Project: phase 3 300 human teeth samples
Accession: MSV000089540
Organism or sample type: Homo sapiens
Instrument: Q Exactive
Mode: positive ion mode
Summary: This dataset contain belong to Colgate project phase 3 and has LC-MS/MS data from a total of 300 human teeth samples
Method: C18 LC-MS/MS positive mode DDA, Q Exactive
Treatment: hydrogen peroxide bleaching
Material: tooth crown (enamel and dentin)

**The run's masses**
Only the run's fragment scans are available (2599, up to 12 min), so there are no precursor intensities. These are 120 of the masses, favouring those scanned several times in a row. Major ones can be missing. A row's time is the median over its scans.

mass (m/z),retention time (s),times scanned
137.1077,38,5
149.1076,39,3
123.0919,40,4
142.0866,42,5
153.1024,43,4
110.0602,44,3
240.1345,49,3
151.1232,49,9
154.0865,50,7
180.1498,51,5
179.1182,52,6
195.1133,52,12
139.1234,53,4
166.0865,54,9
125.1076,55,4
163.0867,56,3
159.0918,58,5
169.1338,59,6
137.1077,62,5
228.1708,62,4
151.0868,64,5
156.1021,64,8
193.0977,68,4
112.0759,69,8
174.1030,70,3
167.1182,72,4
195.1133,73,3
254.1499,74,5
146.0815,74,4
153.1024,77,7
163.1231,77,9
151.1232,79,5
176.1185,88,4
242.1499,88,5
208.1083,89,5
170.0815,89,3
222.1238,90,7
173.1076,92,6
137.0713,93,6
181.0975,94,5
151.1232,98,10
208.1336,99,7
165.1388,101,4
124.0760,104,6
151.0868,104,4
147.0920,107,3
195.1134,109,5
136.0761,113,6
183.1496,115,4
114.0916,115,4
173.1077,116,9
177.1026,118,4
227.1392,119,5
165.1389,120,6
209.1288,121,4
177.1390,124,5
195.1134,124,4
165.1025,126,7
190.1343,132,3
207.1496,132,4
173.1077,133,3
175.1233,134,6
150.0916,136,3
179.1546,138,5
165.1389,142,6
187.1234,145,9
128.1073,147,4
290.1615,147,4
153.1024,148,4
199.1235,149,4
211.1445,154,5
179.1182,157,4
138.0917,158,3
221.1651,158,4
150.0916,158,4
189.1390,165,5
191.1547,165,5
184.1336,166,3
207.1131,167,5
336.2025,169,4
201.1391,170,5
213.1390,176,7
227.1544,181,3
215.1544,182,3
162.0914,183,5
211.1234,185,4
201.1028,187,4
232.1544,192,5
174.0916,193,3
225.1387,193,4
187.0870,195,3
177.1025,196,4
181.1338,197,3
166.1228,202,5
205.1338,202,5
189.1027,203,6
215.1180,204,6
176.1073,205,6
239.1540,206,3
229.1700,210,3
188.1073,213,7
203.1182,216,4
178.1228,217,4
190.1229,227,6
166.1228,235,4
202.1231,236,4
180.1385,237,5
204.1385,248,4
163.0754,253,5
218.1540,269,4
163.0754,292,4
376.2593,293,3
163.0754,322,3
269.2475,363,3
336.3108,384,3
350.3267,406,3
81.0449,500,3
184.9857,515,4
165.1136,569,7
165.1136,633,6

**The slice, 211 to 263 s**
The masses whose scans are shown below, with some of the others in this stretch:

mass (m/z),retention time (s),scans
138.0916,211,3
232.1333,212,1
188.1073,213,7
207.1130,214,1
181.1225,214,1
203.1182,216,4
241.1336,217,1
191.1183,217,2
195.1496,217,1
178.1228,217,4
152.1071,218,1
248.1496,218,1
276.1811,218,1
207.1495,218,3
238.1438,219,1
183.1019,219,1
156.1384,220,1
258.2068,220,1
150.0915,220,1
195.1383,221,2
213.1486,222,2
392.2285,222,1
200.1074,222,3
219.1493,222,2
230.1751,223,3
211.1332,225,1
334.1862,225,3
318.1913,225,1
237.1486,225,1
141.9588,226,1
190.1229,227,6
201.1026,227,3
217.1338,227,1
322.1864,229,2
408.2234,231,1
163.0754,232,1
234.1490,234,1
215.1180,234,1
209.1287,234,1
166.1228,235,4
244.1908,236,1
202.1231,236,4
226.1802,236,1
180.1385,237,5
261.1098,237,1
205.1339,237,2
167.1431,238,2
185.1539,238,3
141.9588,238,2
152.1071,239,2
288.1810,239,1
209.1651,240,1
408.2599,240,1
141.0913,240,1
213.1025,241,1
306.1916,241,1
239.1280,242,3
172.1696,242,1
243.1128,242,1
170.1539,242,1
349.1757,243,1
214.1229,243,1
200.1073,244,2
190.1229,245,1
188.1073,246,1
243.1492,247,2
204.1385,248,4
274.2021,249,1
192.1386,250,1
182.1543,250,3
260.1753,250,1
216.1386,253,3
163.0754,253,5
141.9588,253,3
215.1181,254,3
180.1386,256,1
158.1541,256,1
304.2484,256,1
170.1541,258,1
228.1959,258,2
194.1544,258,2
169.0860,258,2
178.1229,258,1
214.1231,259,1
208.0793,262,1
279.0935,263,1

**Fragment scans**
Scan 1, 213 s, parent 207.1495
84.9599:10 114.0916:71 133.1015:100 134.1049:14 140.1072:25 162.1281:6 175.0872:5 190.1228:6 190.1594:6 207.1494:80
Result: Ion formula C12H19N2O+; adduct and structure open. Confidence 0.97.
Assigned peaks: m/z 207.1494 C12H19N2O+ (precursor); m/z 190.1228 C12H16NO+ loss of NH3; m/z 162.1281 C11H16N+ loss of CH3NO; m/z 140.1072 C8H14NO+ loss of C4H5N; m/z 133.1015 C10H13+ loss of C2H6N2O; m/z 114.0916 C6H12NO+ loss of C6H7N

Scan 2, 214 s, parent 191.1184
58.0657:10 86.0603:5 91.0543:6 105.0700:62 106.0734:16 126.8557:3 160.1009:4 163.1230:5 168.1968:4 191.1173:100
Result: Tentative composition C11H15N2O+. Confidence 0.90.
Assigned peaks: m/z 191.1173 C11H15N2O+ (precursor); m/z 163.1230 C10H15N2+ loss of CO; m/z 105.0700 C8H9+ loss of C3H6N2O; m/z 91.0543 C7H7+; m/z 86.0603 C4H8NO+; m/z 58.0657 C3H8N+

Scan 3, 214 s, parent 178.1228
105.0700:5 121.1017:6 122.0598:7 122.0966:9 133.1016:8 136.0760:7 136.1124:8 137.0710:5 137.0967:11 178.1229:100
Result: Ion formula C11H16NO+; adduct and structure open. Confidence 0.98.
Assigned peaks: m/z 178.1229 C11H16NO+ (precursor); m/z 137.0967 C9H13O+ loss of C2H3N; m/z 136.1124 C9H14N+ loss of C2H2O; m/z 136.0760 C8H10NO+ loss of C3H6; m/z 133.1016 C10H13+ loss of CH3NO; m/z 122.0966 C8H12N+ loss of C3H4O; m/z 122.0598 C7H8NO+ loss of C4H8; m/z 121.1017 C9H13+ loss of C2H3NO; m/z 105.0700 C8H9+ loss of C3H7NO

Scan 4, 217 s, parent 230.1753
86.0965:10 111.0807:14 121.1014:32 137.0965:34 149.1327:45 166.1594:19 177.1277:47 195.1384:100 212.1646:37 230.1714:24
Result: Ion formula C12H24NO3+; adduct and structure open. Confidence 1.00. Class: Lactones.
Assigned peaks: m/z 212.1646 C12H22NO2+ loss of H2O; m/z 195.1384 C12H19O2+ loss of H2O + NH3; m/z 177.1277 C12H17O+ loss of 2 H2O + NH3; m/z 166.1594 C11H20N+ loss of CH2O2 + H2O; m/z 149.1327 C11H17+; m/z 137.0965 C9H13O+; m/z 121.1014 C9H13+; m/z 111.0807 C7H11O+

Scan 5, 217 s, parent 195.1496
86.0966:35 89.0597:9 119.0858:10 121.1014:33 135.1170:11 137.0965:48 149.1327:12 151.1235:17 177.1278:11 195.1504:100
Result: Ion formula C11H19N2O+; adduct and structure open. Confidence 0.91.
Assigned peaks: m/z 195.1504 C11H19N2O+ (precursor); m/z 151.1235 C9H15N2+ loss of C2H4O; m/z 137.0965 C9H13O+ loss of C2H6N2; m/z 135.1170 C10H15+ loss of CH4N2O; m/z 121.1014 C9H13+ loss of C2H6N2O; m/z 119.0858 C9H11+ loss of C2H8N2O; m/z 86.0966 C5H12N+

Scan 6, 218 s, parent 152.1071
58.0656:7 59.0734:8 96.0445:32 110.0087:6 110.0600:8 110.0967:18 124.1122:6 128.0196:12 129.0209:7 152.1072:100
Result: Ion formula C9H14NO+; adduct and structure open. Confidence 0.99.
Assigned peaks: m/z 152.1072 C9H14NO+ (precursor); m/z 124.1122 C8H14N+ loss of CO; m/z 110.0967 C7H12N+ loss of C2H2O; m/z 110.0600 C6H8NO+ loss of C3H6; m/z 96.0445 C5H6NO+ loss of C4H8; m/z 58.0656 C3H8N+ loss of C6H6O

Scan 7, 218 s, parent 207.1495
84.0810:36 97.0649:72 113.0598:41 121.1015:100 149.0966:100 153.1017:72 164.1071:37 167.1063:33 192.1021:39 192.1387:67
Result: Tentative composition C12H19N2O+. This scan alone may not settle the call. Confidence 0.89.
Assigned peaks: m/z 164.1071 C10H14NO+ loss of C2H5N; m/z 153.1017 C8H13N2O+ loss of C4H6; m/z 149.0966 C10H13O+ loss of C2H6N2; m/z 121.1015 C9H13+ loss of C3H6N2O; m/z 97.0649 C6H9O+; m/z 84.0810 C5H10N+

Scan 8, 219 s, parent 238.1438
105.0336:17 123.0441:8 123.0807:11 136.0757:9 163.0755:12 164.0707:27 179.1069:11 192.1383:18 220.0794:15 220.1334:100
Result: Likely formula C13H19NO3 ([M+H]+, ion C13H20NO3+). Confidence 0.92.
Assigned peaks: m/z 220.1334 C13H18NO2+ loss of H2O; m/z 192.1383 C12H18NO+ loss of CH2O2; m/z 179.1069 C11H15O2+ loss of C2H5NO; m/z 164.0707 C9H10NO2+ loss of C4H10O; m/z 163.0755 C10H11O2+ loss of C3H9NO; m/z 136.0757 C8H10NO+; m/z 123.0807 C8H11O+; m/z 123.0441 C7H7O2+; m/z 105.0336 C7H5O+

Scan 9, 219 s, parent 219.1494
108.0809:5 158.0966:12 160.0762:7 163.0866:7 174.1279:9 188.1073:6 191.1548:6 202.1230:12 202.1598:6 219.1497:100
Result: Tentative composition C13H19N2O+. Confidence 0.58.
Assigned peaks: m/z 219.1497 C13H19N2O+ (precursor); m/z 202.1230 C13H16NO+ loss of NH3; m/z 191.1548 C12H19N2+ loss of CO; m/z 188.1073 C12H14NO+ loss of CH5N; m/z 174.1279 C12H16N+ loss of CH3NO; m/z 163.0866 C9H11N2O+ loss of C4H8; m/z 160.0762 C10H10NO+ loss of C3H9N; m/z 158.0966 C11H12N+ loss of C2H7NO; m/z 108.0809 C7H10N+

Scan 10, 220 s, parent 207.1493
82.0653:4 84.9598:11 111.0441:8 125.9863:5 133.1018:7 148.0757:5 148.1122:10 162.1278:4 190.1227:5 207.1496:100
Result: Ion formula C12H19N2O+; adduct and structure open. Confidence 0.90.
Assigned peaks: m/z 207.1496 C12H19N2O+ (precursor); m/z 190.1227 C12H16NO+ loss of NH3; m/z 162.1278 C11H16N+ loss of CH3NO; m/z 148.1122 C10H14N+ loss of C2H5NO; m/z 148.0757 C9H10NO+ loss of C3H9N; m/z 133.1018 C10H13+ loss of C2H6N2O; m/z 82.0653 C5H8N+

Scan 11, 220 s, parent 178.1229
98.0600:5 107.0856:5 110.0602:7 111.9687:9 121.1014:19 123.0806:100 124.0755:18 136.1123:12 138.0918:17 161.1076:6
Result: Likely formula C11H15NO ([M+H]+, ion C11H16NO+). Confidence 0.73.
Assigned peaks: m/z 138.0918 C8H12NO+ loss of C3H4; m/z 136.1123 C9H14N+ loss of C2H2O; m/z 124.0755 C7H10NO+ loss of C4H6; m/z 123.0806 C8H11O+ loss of C3H5N; m/z 121.1014 C9H13+ loss of C2H3NO; m/z 110.0602 C6H8NO+ loss of C5H8; m/z 107.0856 C8H11+ loss of C3H5NO; m/z 98.0600 C5H8NO+ loss of C6H8

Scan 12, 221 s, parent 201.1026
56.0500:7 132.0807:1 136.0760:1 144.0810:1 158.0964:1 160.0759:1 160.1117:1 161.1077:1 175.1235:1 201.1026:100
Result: Tentative composition C12H13N2O+. Confidence 0.71.
Assigned peaks: m/z 201.1026 C12H13N2O+ (precursor); m/z 160.0759 C10H10NO+ loss of C2H3N; m/z 158.0964 C11H12N+ loss of HNCO; m/z 144.0810 C10H10N+ loss of C2H3NO; m/z 136.0760 C8H10NO+ loss of C4H3N; m/z 132.0807 C9H10N+ loss of C3H3NO; m/z 56.0500 C3H6N+

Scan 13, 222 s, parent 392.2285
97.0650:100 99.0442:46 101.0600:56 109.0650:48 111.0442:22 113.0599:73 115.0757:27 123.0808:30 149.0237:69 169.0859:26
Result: Likely formula C18H30O8 ([M+NH4]+, ion C18H34NO8+). Confidence 0.95.
Chance of each structure for C18H30O8 [M+NH4]+: 7% CC(OCC1CO1)C(OCC1CO1)C(OCC1CO1)C(C)OCC1CO1; 4% C(OCC(COCC1CO1)C(COCC1CO1)COCC1CO1)C1CO1; 89% none of these
Assigned peaks: m/z 169.0859 C9H13O3+; m/z 149.0237 C8H5O3+; m/z 123.0808 C8H11O+; m/z 115.0757 C6H11O2+; m/z 113.0599 C6H9O2+; m/z 111.0442 C6H7O2+; m/z 109.0650 C7H9O+; m/z 101.0600 C5H9O2+; m/z 99.0442 C5H7O2+; m/z 97.0650 C6H9O+

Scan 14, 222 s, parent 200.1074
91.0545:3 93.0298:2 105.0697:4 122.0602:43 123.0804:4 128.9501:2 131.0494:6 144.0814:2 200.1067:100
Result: Tentative composition C13H14NO+. Confidence 0.77.
Assigned peaks: m/z 200.1067 C13H14NO+ (precursor); m/z 144.0814 C10H10N+ loss of C3H4O; m/z 131.0494 C9H7O+ loss of C4H7N; m/z 123.0804 C8H11O+ loss of C5H3N; m/z 122.0602 C7H8NO+ loss of C6H6; m/z 105.0697 C8H9+ loss of C5H5NO; m/z 91.0545 C7H7+

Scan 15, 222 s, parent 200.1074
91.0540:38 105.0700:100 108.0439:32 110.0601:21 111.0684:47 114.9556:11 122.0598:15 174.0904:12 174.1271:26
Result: Tentative composition C13H14NO+. Confidence 0.85.
Assigned peaks: m/z 122.0598 C7H8NO+ loss of C6H6; m/z 110.0601 C6H8NO+ loss of C7H6; m/z 108.0439 C6H6NO+ loss of C7H8; m/z 105.0700 C8H9+ loss of C5H5NO; m/z 91.0540 C7H7+

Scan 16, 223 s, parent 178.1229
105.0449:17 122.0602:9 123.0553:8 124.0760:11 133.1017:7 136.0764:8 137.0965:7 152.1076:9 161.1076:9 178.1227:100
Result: Tentative composition C11H16NO+. Confidence 0.66.
Assigned peaks: m/z 178.1227 C11H16NO+ (precursor); m/z 152.1076 C9H14NO+ loss of C2H2; m/z 137.0965 C9H13O+ loss of C2H3N; m/z 136.0764 C8H10NO+ loss of C3H6; m/z 133.1017 C10H13+ loss of CH3NO; m/z 124.0760 C7H10NO+ loss of C4H6; m/z 122.0602 C7H8NO+ loss of C4H8

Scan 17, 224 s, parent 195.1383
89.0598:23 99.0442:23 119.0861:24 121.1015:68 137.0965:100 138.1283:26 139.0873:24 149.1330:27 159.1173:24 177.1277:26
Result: Neutral losses: H2O to 177.1277, 2 H2O to 159.1173, CH2O2 to 149.1330. Low-mass fragments fit 149.1330 C11H17+, 139.0873 C7H11N2O+, 138.1283 C9H16N+, 137.0965 C9H13O+, 121.1015 C9H13+, 119.0861 C9H11+, 99.0442 C5H7O2+, 89.0598 C4H9O2+. Commonly read as 89.0598 (polyethylene glycol unit), though other structures fit.

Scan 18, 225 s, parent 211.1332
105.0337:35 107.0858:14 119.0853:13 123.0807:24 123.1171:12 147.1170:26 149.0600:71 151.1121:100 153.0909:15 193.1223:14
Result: Ion formula C12H19O3+; adduct and structure open. Confidence 1.00.
Assigned peaks: m/z 193.1223 C12H17O2+ loss of H2O; m/z 153.0909 C9H13O2+ loss of C3H6O; m/z 151.1121 C10H15O+ loss of C2H4O2; m/z 149.0600 C9H9O2+; m/z 147.1170 C11H15+ loss of CH2O2 + H2O; m/z 123.1171 C9H15+ loss of C3H4O3; m/z 123.0807 C8H11O+ loss of C4H8O2; m/z 119.0853 C9H11+ loss of C3H8O3; m/z 107.0858 C8H11+; m/z 105.0337 C7H5O+

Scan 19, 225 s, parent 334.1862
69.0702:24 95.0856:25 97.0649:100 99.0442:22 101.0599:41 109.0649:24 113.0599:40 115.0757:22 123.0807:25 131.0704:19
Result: Ion formula C15H28NO7+; adduct and structure open. Confidence 0.98.
Assigned peaks: m/z 131.0704 C6H11O3+; m/z 123.0807 C8H11O+; m/z 115.0757 C6H11O2+; m/z 113.0599 C6H9O2+; m/z 109.0649 C7H9O+; m/z 101.0599 C5H9O2+; m/z 99.0442 C5H7O2+; m/z 97.0649 C6H9O+; m/z 95.0856 C7H11+; m/z 69.0702 C5H9+

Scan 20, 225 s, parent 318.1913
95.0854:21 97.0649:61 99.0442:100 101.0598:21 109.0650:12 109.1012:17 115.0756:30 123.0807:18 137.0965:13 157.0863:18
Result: Likely formula C15H24O6 ([M+NH4]+, ion C15H28NO6+). Confidence 0.90.
Chance of each structure for C15H24O6 [M+NH4]+: 11% CC=COC1C(C2COC(C)(C)O2)OC2OC(C)(C)OC21; 89% none of these
Assigned peaks: m/z 157.0863 C8H13O3+; m/z 137.0965 C9H13O+; m/z 123.0807 C8H11O+; m/z 115.0756 C6H11O2+; m/z 109.1012 C8H13+; m/z 109.0650 C7H9O+; m/z 101.0598 C5H9O2+; m/z 99.0442 C5H7O2+; m/z 97.0649 C6H9O+; m/z 95.0854 C7H11+

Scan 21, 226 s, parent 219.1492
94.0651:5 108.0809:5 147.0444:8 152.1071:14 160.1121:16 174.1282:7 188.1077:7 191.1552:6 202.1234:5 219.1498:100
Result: Likely formula C13H18N2O ([M+H]+, ion C13H19N2O+). Confidence 0.82.
Assigned peaks: m/z 219.1498 C13H19N2O+ (precursor); m/z 202.1234 C13H16NO+ loss of NH3; m/z 191.1552 C12H19N2+ loss of CO; m/z 188.1077 C12H14NO+ loss of CH5N; m/z 174.1282 C12H16N+ loss of CH3NO; m/z 160.1121 C11H14N+ loss of C2H5NO; m/z 152.1071 C9H14NO+ loss of C4H5N; m/z 108.0809 C7H10N+; m/z 94.0651 C6H8N+

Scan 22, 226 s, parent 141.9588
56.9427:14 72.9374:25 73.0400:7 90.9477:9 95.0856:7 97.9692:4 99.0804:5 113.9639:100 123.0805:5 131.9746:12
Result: Likely iron adduct ion: FeC3H4NO2+. Confidence 0.97.

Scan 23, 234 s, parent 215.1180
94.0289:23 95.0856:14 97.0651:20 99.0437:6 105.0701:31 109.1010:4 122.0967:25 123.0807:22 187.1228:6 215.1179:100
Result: Likely formula C13H14N2O ([M+H]+, ion C13H15N2O+). Confidence 0.86.
Chance of each structure for C13H14N2O [M+H]+: 17% N-(2-phenylethyl)-1H-pyrrole-2-carboxamide, O=C(NCCc1ccccc1)c1ccc[nH]1; 83% none of these
Assigned peaks: m/z 215.1179 C13H15N2O+ (precursor); m/z 187.1228 C12H15N2+ loss of CO; m/z 123.0807 C8H11O+ loss of C5H4N2; m/z 122.0967 C8H12N+ loss of C5H3NO; m/z 105.0701 C8H9+; m/z 97.0651 C6H9O+; m/z 95.0856 C7H11+; m/z 94.0289 C5H4NO+

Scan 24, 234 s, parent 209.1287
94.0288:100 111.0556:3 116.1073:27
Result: Ion formula C11H17N2O2+; adduct and structure open. Confidence 1.00.
Assigned peaks: m/z 116.1073 C6H14NO+ loss of C5H3NO; m/z 94.0288 C5H4NO+

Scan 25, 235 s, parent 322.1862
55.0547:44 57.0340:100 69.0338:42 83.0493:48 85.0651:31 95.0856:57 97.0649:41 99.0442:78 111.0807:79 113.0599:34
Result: Likely formula C14H24O7 ([M+NH4]+, ion C14H28NO7+). Confidence 0.95.
Chance of each structure for C14H24O7 [M+NH4]+: 7% OCC(COCC1CO1)(COCC1CO1)COCC1CO1; 3% 1,2,4-tris(oxiran-2-ylmethoxy)pentan-3-ol, CC(OCC1CO1)C(O)C(COCC1CO1)OCC1CO1; 90% none of these
Assigned peaks: m/z 113.0599 C6H9O2+; m/z 111.0807 C7H11O+; m/z 99.0442 C5H7O2+; m/z 97.0649 C6H9O+; m/z 95.0856 C7H11+; m/z 85.0651 C5H9O+; m/z 83.0493 C5H7O+; m/z 69.0338 C4H5O+; m/z 57.0340 C3H5O+; m/z 55.0547 C4H7+

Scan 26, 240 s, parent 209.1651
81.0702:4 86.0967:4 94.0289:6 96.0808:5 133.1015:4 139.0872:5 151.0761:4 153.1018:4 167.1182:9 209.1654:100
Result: Likely formula C12H20N2O ([M+H]+, ion C12H21N2O+). Confidence 0.71.
Assigned peaks: m/z 209.1654 C12H21N2O+ (precursor); m/z 167.1182 C9H15N2O+ loss of C3H6; m/z 153.1018 C8H13N2O+ loss of C4H8; m/z 139.0872 C7H11N2O+ loss of C5H10; m/z 133.1015 C10H13+ loss of C2H8N2O; m/z 96.0808 C6H10N+; m/z 94.0289 C5H4NO+; m/z 86.0967 C5H12N+; m/z 81.0702 C6H9+

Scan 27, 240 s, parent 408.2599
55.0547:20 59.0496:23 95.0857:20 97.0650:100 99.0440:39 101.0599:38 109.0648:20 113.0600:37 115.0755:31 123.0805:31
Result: Likely formula C19H34O8 ([M+NH4]+, ion C19H38NO8+). Confidence 0.94.
Assigned peaks: m/z 123.0805 C8H11O+; m/z 115.0755 C6H11O2+; m/z 113.0600 C6H9O2+; m/z 109.0648 C7H9O+; m/z 101.0599 C5H9O2+; m/z 99.0440 C5H7O2+; m/z 97.0650 C6H9O+; m/z 95.0857 C7H11+; m/z 59.0496 C3H7O+; m/z 55.0547 C4H7+

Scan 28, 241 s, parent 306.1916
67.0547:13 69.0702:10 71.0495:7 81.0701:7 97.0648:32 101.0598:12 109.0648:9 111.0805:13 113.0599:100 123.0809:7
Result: Likely formula C14H24O6 ([M+NH4]+, ion C14H28NO6+). Confidence 0.95.
Assigned peaks: m/z 123.0809 C8H11O+; m/z 113.0599 C6H9O2+; m/z 111.0805 C7H11O+; m/z 109.0648 C7H9O+; m/z 101.0598 C5H9O2+; m/z 97.0648 C6H9O+; m/z 81.0701 C6H9+; m/z 71.0495 C4H7O+; m/z 69.0702 C5H9+; m/z 67.0547 C5H7+

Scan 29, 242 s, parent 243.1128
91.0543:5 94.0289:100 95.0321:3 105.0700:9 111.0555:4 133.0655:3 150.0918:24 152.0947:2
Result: Ion formula C14H15N2O2+; adduct and structure open. Confidence 0.91.
Assigned peaks: m/z 150.0918 C9H12NO+ loss of C5H3NO; m/z 105.0700 C8H9+; m/z 94.0289 C5H4NO+; m/z 91.0543 C7H7+

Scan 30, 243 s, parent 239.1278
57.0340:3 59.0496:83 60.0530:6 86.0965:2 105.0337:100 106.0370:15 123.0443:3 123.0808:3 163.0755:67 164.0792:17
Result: Likely formula C13H18O4 ([M+H]+, ion C13H19O4+). Confidence 0.98. Class: Benzene and substituted derivatives.
Chance of each structure for C13H18O4 [M+H]+: 5% 1-(1-hydroxypropan-2-yloxy)propan-2-yl benzoate, CC(CO)OCC(C)OC(=O)c1ccccc1; 4% 3-(3-hydroxypropoxy)propyl benzoate, O=C(OCCCOCCCO)c1ccccc1; 3% 1-(2-hydroxypropoxy)propan-2-yl benzoate, CC(O)COCC(C)OC(=O)c1ccccc1; 88% none of these
Assigned peaks: m/z 163.0755 C10H11O2+ loss of C3H8O2; m/z 105.0337 C7H5O+; m/z 59.0496 C3H7O+

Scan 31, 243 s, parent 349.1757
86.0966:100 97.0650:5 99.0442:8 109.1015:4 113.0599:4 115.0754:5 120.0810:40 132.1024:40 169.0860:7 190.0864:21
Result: Likely formula C18H24N2O5 ([M+H]+, ion C18H25N2O5+). Confidence 0.94. Class: Carboxylic acids and derivatives.
Assigned peaks: m/z 190.0864 C11H12NO2+; m/z 169.0860 C9H13O3+; m/z 132.1024 C6H14NO2+; m/z 120.0810 C8H10N+; m/z 115.0754 C6H11O2+; m/z 99.0442 C5H7O2+; m/z 97.0650 C6H9O+; m/z 86.0966 C5H12N+

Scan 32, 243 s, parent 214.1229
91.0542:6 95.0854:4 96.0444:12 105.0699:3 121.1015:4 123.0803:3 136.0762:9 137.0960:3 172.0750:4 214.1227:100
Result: Ion formula C14H16NO+; adduct and structure open. Confidence 0.99.
Assigned peaks: m/z 214.1227 C14H16NO+ (precursor); m/z 137.0960 C9H13O+ loss of C5H3N; m/z 136.0762 C8H10NO+ loss of C6H6; m/z 123.0803 C8H11O+ loss of C6H5N; m/z 121.1015 C9H13+ loss of C5H3NO; m/z 105.0699 C8H9+; m/z 96.0444 C5H6NO+; m/z 95.0854 C7H11+; m/z 91.0542 C7H7+

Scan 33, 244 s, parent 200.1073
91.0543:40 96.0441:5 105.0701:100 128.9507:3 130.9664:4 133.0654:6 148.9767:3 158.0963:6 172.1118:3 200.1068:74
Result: Ion formula C13H14NO+; adduct and structure open. Confidence 1.00.
Assigned peaks: m/z 200.1068 C13H14NO+ (precursor); m/z 158.0963 C11H12N+ loss of C2H2O; m/z 133.0654 C9H9O+ loss of C4H5N; m/z 105.0701 C8H9+ loss of C5H5NO; m/z 96.0441 C5H6NO+; m/z 91.0543 C7H7+

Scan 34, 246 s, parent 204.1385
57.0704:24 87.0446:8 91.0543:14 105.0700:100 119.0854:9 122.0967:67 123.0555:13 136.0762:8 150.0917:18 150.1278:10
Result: Ion formula C13H18NO+; adduct and structure open. Confidence 0.99.
Assigned peaks: m/z 150.1278 C10H16N+ loss of C3H2O; m/z 150.0917 C9H12NO+ loss of C4H6; m/z 136.0762 C8H10NO+ loss of C5H8; m/z 122.0967 C8H12N+ loss of C5H6O; m/z 119.0854 C9H11+ loss of C4H7NO; m/z 105.0700 C8H9+ loss of C5H9NO; m/z 91.0543 C7H7+; m/z 57.0704 C4H9+

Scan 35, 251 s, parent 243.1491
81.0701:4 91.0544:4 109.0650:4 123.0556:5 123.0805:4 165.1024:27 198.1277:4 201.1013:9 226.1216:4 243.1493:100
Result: Likely formula C15H18N2O ([M+H]+, ion C15H19N2O+). Confidence 0.96.
Assigned peaks: m/z 243.1493 C15H19N2O+ (precursor); m/z 198.1277 C14H16N+ loss of CH3NO; m/z 165.1024 C9H13N2O+ loss of C6H6; m/z 123.0805 C8H11O+; m/z 123.0556 C6H7N2O+; m/z 109.0650 C7H9O+; m/z 91.0544 C7H7+; m/z 81.0701 C6H9+

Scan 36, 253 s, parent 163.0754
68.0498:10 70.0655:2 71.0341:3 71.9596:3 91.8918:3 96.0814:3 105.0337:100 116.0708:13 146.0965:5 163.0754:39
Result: Likely formula C10H10O2 ([M+H]+, ion C10H11O2+). Confidence 0.98.
Chance of each structure for C10H10O2 [M+H]+: 27% Allyl benzoate, C=CCOC(=O)c1ccccc1; 13% Benzoylacetone, CC(=O)CC(=O)c1ccccc1; 11% 1-(7-methoxycyclohepta-1,3,4,6-tetraen-1-yl)ethanone, COC1=CC=C=CC=C1C(C)=O; 49% none of these
Assigned peaks: m/z 163.0754 C10H11O2+ (precursor); m/z 105.0337 C7H5O+ loss of C3H6O

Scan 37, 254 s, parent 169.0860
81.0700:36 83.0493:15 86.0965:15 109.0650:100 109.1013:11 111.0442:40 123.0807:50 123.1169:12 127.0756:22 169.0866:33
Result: Formula only (level 4): ion C9H13O3+; adduct uncertain.
Assigned peaks: m/z 169.0866 C9H13O3+ (precursor); m/z 127.0756 C7H11O2+ loss of C2H2O; m/z 123.0807 C8H11O+ loss of CH2O2; m/z 111.0442 C6H7O2+ loss of C3H6O; m/z 109.0650 C7H9O+ loss of C2H4O2; m/z 83.0493 C5H7O+ loss of C4H6O2; m/z 81.0700 C6H9+ loss of C3H4O3

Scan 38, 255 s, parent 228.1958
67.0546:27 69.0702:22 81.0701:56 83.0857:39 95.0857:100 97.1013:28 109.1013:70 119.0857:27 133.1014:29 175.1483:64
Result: Ion formula C13H26NO2+; adduct and structure open. Confidence 1.00. Class: Fatty Acyls.
Assigned peaks: m/z 175.1483 C13H19+ loss of 2 H2O + NH3; m/z 133.1014 C10H13+; m/z 119.0857 C9H11+; m/z 109.1013 C8H13+; m/z 97.1013 C7H13+; m/z 95.0857 C7H11+; m/z 83.0857 C6H11+; m/z 81.0701 C6H9+; m/z 69.0702 C5H9+; m/z 67.0546 C5H7+

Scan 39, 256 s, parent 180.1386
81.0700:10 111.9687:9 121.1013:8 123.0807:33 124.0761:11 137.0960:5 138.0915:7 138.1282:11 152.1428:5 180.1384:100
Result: Ion formula C11H18NO+; adduct and structure open. Confidence 0.99.
Assigned peaks: m/z 180.1384 C11H18NO+ (precursor); m/z 152.1428 C10H18N+ loss of CO; m/z 138.1282 C9H16N+ loss of C2H2O; m/z 138.0915 C8H12NO+ loss of C3H6; m/z 137.0960 C9H13O+ loss of C2H5N; m/z 124.0761 C7H10NO+ loss of C4H8; m/z 123.0807 C8H11O+ loss of C3H7N; m/z 121.1013 C9H13+ loss of C2H5NO; m/z 81.0700 C6H9+ loss of C5H9NO

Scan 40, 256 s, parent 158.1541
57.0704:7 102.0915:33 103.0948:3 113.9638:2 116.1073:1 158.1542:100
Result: Likely formula C9H19NO ([M+H]+, ion C9H20NO+). Confidence 0.98.
Assigned peaks: m/z 158.1542 C9H20NO+ (precursor); m/z 102.0915 C5H12NO+ loss of C4H8; m/z 57.0704 C4H9+

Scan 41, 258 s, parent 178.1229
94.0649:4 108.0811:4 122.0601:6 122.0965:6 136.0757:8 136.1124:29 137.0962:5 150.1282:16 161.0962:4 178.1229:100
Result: Likely formula C11H15NO ([M+H]+, ion C11H16NO+). Confidence 0.84.
Assigned peaks: m/z 178.1229 C11H16NO+ (precursor); m/z 161.0962 C11H13O+ loss of NH3; m/z 150.1282 C10H16N+ loss of CO; m/z 137.0962 C9H13O+ loss of C2H3N; m/z 136.1124 C9H14N+ loss of C2H2O; m/z 136.0757 C8H10NO+ loss of C3H6; m/z 122.0965 C8H12N+ loss of C3H4O; m/z 122.0601 C7H8NO+ loss of C4H8; m/z 108.0811 C7H10N+ loss of C4H6O; m/z 94.0649 C6H8N+ loss of C5H8O

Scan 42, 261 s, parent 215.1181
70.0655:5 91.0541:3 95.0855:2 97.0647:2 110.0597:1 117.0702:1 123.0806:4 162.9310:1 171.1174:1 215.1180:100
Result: Ion formula C13H15N2O+; adduct and structure open. Confidence 0.97.
Assigned peaks: m/z 215.1180 C13H15N2O+ (precursor); m/z 123.0806 C8H11O+ loss of C5H4N2; m/z 117.0702 C9H9+ loss of C4H6N2O; m/z 110.0597 C6H8NO+; m/z 97.0647 C6H9O+; m/z 95.0855 C7H11+; m/z 91.0541 C7H7+; m/z 70.0655 C4H8N+

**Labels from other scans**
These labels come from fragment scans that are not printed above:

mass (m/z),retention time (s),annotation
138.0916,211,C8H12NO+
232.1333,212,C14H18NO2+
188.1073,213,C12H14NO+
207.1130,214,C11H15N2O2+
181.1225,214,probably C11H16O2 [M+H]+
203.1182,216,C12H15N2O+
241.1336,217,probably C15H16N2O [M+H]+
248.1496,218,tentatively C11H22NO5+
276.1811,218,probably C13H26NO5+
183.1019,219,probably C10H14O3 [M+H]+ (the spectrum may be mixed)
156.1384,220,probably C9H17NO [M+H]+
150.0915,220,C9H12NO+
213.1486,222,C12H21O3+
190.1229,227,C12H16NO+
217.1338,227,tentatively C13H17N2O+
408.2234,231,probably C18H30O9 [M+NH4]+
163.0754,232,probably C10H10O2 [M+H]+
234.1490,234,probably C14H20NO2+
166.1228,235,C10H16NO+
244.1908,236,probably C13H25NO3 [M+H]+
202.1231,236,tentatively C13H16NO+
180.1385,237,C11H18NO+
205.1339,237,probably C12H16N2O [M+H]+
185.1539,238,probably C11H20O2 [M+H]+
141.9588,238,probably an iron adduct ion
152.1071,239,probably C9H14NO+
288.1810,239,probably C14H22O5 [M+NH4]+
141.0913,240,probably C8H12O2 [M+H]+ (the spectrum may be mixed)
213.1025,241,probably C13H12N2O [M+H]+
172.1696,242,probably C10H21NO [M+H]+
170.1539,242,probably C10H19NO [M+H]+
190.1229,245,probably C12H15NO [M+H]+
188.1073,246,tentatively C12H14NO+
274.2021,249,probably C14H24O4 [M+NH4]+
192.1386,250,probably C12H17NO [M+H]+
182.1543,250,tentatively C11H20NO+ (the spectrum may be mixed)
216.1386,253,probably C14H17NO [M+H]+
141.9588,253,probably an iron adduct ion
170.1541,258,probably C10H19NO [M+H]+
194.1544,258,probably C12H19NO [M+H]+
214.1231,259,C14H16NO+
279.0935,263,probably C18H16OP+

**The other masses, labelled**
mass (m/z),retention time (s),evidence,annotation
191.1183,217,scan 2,tentatively C11H15N2O+
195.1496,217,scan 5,C11H19N2O+
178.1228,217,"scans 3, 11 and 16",probably C11H15NO [M+H]+
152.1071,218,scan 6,C9H14NO+
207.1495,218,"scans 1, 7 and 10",C12H19N2O+
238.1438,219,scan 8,probably C13H19NO3 [M+H]+
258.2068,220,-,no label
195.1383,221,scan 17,no label
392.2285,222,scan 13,probably C18H30O8 [M+NH4]+
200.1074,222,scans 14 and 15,tentatively C13H14NO+
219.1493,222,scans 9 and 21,probably C13H18N2O [M+H]+
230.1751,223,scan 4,C12H24NO3+
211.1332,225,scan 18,C12H19O3+
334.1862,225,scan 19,C15H28NO7+
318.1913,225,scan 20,probably C15H24O6 [M+NH4]+
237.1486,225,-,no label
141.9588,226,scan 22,probably an iron adduct ion
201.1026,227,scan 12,tentatively C12H13N2O+
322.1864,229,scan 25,probably C14H24O7 [M+NH4]+
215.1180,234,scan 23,probably C13H14N2O [M+H]+
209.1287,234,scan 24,C11H17N2O2+
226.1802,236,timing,probably [M+H-H2O]+ of the molecule that gives 244.1908 (C13H25NO3)
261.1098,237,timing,probably [M+Na]+ of the molecule that gives 239.1280 (C13H18O4)
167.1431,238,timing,probably [M+H-H2O]+ of the molecule that gives 185.1539 (C11H20O2)
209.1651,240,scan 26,probably C12H20N2O [M+H]+
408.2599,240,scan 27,probably C19H34O8 [M+NH4]+
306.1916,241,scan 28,probably C14H24O6 [M+NH4]+
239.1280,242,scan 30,probably C13H18O4 [M+H]+
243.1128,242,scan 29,C14H15N2O2+
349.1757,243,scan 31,probably C18H24N2O5 [M+H]+
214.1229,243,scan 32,C14H16NO+
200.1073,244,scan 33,C13H14NO+
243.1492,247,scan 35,probably C15H18N2O [M+H]+
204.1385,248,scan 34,C13H18NO+
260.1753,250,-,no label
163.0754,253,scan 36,probably C10H10O2 [M+H]+
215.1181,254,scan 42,C13H15N2O+
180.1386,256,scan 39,C11H18NO+
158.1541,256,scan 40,probably C9H19NO [M+H]+
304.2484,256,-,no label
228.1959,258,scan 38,C13H26NO2+
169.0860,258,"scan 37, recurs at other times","C9H13O3+ (perhaps background, or a peak's tail)"
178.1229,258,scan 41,probably C11H15NO [M+H]+
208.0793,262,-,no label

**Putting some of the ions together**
- At 236 s, 2 masses probably come from one molecule, C13H25NO3: 244.1908 [M+H]+ and 226.1802 [M+H-H2O]+.
- At 238 s, 2 masses probably come from one molecule, C11H20O2: 185.1539 [M+H]+ and 167.1431 [M+H-H2O]+.
- At 242 s, 2 masses probably come from one molecule, C13H18O4: 239.1280 [M+H]+ and 261.1098 [M+Na]+.